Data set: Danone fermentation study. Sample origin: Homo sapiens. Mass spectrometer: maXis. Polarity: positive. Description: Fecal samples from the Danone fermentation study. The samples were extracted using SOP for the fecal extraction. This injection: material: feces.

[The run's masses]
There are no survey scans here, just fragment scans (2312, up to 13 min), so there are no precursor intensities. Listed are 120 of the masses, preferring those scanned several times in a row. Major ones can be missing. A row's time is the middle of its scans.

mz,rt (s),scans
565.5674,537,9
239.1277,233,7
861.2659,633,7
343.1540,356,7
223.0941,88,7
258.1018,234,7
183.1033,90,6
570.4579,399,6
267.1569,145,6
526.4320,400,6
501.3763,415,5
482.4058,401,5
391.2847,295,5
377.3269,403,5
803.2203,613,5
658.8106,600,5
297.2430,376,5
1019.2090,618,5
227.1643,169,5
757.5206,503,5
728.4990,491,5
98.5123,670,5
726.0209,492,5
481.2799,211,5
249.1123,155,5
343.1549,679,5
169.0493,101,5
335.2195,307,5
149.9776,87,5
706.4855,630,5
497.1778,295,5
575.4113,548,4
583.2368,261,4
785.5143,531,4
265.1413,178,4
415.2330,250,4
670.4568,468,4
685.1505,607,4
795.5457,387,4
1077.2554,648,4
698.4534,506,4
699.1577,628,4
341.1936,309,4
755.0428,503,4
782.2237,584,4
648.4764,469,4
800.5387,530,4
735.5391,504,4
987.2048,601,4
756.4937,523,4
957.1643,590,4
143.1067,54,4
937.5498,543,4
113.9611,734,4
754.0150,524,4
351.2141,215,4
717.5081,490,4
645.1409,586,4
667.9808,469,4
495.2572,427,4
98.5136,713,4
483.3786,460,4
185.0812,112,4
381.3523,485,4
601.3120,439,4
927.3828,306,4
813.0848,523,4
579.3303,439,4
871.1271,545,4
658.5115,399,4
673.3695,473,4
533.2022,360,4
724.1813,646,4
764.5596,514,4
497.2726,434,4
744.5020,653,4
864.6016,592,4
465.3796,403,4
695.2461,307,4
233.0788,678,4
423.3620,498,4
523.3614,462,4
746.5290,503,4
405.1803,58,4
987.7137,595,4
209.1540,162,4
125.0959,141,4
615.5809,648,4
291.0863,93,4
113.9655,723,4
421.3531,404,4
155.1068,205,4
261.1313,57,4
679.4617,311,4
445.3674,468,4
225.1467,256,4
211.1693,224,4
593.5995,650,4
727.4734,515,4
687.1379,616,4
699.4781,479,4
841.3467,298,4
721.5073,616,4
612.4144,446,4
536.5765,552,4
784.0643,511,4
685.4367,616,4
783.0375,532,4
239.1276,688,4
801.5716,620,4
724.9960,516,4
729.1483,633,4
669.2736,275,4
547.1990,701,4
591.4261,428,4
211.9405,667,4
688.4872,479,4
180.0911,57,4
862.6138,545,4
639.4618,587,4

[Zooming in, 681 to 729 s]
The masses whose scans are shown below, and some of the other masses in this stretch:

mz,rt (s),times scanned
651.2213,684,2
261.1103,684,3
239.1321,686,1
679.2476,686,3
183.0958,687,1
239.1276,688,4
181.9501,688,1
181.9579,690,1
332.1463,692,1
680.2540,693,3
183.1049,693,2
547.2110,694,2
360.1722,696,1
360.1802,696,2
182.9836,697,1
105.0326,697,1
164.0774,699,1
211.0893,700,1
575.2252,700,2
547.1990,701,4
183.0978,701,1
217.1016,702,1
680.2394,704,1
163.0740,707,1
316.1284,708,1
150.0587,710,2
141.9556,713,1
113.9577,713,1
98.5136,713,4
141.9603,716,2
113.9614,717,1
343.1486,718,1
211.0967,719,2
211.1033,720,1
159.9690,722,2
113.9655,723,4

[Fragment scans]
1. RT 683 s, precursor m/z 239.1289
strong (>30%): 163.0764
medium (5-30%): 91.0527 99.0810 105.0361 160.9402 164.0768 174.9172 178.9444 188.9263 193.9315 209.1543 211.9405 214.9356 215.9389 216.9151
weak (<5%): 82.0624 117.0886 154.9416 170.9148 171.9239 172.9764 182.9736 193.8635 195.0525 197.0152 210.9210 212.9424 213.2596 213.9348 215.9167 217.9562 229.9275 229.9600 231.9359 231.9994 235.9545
Best ion formula, uncertain: C13H19O4+. This scan alone may not settle the call.

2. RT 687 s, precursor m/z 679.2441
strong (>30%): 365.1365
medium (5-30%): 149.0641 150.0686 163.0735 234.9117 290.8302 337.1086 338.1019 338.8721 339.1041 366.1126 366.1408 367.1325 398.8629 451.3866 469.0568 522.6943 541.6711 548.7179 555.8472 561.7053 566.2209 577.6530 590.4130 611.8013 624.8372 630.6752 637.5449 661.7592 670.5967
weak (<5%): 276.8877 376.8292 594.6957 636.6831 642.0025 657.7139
Best ion formula, uncertain: C35H35N8O5S+. Confidence 0.58.
Peak assignments: 566.2209: C32H32N5O3S+; 469.0568: C24H13N4O5S+; 339.1041: C20H19O3S+; 150.0686: C4H12N3OS+
Structure candidates for C35H34N8O5S [M+H]+, most likely first: [C-]#[N+]C(=Cc1cc2c(s1)-c1ccc(N(C)CCOC(=O)NCc3ccc(COc4nc(N)nc5nc[nH]c45)cc3)cc1C2(C)C)C(=O)OC: 0.20; COC(=O)C(C#N)=Cc1cc2c(s1)-c1ccc(N(C)CCOC(=O)NCc3ccc(COc4nc(N)nc5nc[nH]c45)cc3)cc1C2(C)C: 0.10; none of these: 0.70

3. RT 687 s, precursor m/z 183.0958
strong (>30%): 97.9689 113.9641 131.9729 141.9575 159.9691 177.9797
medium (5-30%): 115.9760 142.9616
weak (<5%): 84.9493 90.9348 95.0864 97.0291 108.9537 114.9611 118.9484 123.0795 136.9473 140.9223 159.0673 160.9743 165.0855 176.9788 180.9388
Reads as inorganic or metal-containing ion. Confidence 0.80.

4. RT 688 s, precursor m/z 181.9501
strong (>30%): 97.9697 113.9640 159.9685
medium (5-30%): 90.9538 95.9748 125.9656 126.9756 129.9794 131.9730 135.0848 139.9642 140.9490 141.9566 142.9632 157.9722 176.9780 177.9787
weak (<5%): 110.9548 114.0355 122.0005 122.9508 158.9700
Reads as inorganic or metal-containing ion. Confidence 0.80.

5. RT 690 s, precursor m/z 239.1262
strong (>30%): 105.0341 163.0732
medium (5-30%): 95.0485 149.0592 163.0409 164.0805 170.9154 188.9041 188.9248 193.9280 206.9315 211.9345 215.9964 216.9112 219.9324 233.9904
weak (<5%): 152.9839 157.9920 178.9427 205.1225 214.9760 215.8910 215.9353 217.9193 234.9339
The ion is C13H19O4+. This scan alone may not settle the call. Much of the strong signal is not assigned to this ion.

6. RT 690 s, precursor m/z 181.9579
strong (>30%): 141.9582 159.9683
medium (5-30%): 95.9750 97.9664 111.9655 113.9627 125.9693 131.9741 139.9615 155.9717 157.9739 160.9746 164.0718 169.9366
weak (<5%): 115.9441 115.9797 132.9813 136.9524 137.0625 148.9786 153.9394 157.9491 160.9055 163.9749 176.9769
Reads as inorganic or metal-containing ion. Confidence 0.80.

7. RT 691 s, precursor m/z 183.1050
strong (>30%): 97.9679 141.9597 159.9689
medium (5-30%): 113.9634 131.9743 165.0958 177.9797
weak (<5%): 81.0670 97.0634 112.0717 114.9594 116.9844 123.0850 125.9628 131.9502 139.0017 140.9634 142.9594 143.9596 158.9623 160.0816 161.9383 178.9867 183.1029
Reads as inorganic or metal-containing ion. Confidence 0.80.

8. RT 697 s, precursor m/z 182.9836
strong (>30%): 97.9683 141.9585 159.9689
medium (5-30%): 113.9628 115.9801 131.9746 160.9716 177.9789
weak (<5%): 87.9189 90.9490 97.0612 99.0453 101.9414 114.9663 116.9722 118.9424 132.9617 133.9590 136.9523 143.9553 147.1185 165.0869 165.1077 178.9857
Reads as inorganic or metal-containing ion. Confidence 0.80.

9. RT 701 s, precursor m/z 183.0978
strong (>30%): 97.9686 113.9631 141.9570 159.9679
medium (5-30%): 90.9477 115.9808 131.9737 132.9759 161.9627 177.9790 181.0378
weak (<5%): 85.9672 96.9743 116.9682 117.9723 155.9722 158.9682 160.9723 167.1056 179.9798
Reads as inorganic or metal-containing ion. Confidence 0.80.

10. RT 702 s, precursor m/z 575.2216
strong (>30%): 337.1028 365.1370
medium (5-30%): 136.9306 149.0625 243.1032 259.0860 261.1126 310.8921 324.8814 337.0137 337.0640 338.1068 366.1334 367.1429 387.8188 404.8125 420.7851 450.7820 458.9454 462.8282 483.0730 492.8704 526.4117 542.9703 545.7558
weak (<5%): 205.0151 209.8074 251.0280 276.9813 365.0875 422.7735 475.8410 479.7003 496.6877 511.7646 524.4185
Best ion formula, uncertain: C31H36NaO9+. This scan alone may not settle the call. Confidence 0.62.
Peak assignments: 365.0875: C17H17O9+; 337.1028: C18H18NaO5+; 261.1126: C15H17O4+

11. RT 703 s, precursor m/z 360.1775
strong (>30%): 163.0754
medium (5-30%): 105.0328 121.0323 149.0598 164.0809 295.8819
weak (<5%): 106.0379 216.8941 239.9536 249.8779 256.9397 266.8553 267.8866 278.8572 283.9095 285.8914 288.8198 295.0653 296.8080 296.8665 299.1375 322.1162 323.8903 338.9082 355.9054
Ranked ion formulas (unconfirmed): C16H30N3O2S2+ 0.12. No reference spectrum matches.

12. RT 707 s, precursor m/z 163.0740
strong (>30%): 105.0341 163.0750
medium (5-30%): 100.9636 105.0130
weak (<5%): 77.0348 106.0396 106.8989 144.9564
C10H11O2+; most likely C10H10O2 as [M+H]+. No structure assigned. Confidence 0.90.
Peak assignments: 163.0750: C10H11O2+ precursor; 105.0341: C7H5O+ (loss of C3H6O)
Structure candidates for C10H10O2 [M+H]+, most likely first: Benzoylacetone, CC(=O)CC(=O)c1ccccc1: 0.08; Allyl benzoate, C=CCOC(=O)c1ccccc1: 0.06; 1-(7-methoxycyclohepta-1,3,4,6-tetraen-1-yl)ethanone, COC1=CC=C=CC=C1C(C)=O: 0.06; none of these: 0.80

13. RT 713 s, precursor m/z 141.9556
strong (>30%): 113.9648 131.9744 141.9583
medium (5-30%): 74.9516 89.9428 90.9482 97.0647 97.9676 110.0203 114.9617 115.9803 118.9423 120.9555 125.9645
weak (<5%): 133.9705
Reads as inorganic or metal-containing ion. Confidence 0.80.

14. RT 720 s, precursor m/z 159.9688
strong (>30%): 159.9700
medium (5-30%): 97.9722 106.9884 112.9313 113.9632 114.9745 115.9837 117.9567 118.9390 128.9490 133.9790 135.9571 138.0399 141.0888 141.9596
Reads as inorganic or metal-containing ion. Confidence 0.65.

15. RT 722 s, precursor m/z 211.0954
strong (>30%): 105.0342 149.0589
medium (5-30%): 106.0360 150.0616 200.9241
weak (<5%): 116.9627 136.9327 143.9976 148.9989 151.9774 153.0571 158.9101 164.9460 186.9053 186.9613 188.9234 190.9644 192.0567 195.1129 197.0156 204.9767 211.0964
Likely 2-(2-Hydroxyethoxy)ethyl benzoate, O=C(OCCOCCO)c1ccccc1 (C11H14O4, [M+H]+). Confidence 0.71. Class: Benzene and substituted derivatives. This scan alone may not settle the call.
Peak assignments: 211.0964: C11H15O4+ precursor; 149.0589: C9H9O2+ (*CCOC(=O)c1ccccc1); 105.0342: C7H5O+ benzoyl
Structure candidates for C11H14O4 [M+H]+, most likely first: 2-(2-Hydroxyethoxy)ethyl benzoate, O=C(OCCOCCO)c1ccccc1: 0.71; none of these: 0.29

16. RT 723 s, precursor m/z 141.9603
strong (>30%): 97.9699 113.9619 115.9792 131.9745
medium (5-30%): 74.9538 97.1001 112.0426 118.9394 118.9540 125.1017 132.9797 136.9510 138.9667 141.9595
Reads as inorganic or metal-containing ion. Confidence 0.80.

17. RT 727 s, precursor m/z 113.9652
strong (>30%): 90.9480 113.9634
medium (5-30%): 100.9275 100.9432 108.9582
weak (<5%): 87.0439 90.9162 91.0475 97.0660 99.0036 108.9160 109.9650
Likely iron adduct ion: FeC2H4NO+. Confidence 0.96.

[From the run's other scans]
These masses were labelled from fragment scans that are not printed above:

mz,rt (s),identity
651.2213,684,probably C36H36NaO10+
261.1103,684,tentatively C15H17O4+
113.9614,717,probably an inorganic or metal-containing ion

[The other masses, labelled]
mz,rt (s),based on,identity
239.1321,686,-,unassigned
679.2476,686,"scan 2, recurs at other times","tentatively C35H35N8O5S+ (perhaps background, or a peak's tail)"
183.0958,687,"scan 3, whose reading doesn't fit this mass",unassigned
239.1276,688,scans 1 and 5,tentatively C13H19O4+
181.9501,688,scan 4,probably an inorganic or metal-containing ion
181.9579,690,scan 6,probably an inorganic or metal-containing ion
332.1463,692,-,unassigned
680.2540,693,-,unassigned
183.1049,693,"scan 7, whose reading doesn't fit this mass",unassigned
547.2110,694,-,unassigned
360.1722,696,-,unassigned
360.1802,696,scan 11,unassigned
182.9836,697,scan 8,probably an inorganic or metal-containing ion
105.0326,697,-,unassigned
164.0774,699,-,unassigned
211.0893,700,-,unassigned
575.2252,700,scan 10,tentatively C31H36NaO9+
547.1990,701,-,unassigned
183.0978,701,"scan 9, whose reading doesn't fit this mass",unassigned
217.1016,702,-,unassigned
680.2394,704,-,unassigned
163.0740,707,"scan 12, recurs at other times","probably C10H10O2 [M+H]+ (perhaps background, or a peak's tail)"
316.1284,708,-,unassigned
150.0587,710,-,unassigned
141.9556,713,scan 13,probably an inorganic or metal-containing ion
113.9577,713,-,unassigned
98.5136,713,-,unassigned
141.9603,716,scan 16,probably an inorganic or metal-containing ion
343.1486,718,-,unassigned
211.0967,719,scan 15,"likely 2-(2-Hydroxyethoxy)ethyl benzoate, C11H14O4 [M+H]+, usually a lab contaminant"
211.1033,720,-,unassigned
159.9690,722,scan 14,probably an inorganic or metal-containing ion
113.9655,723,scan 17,probably an iron adduct ion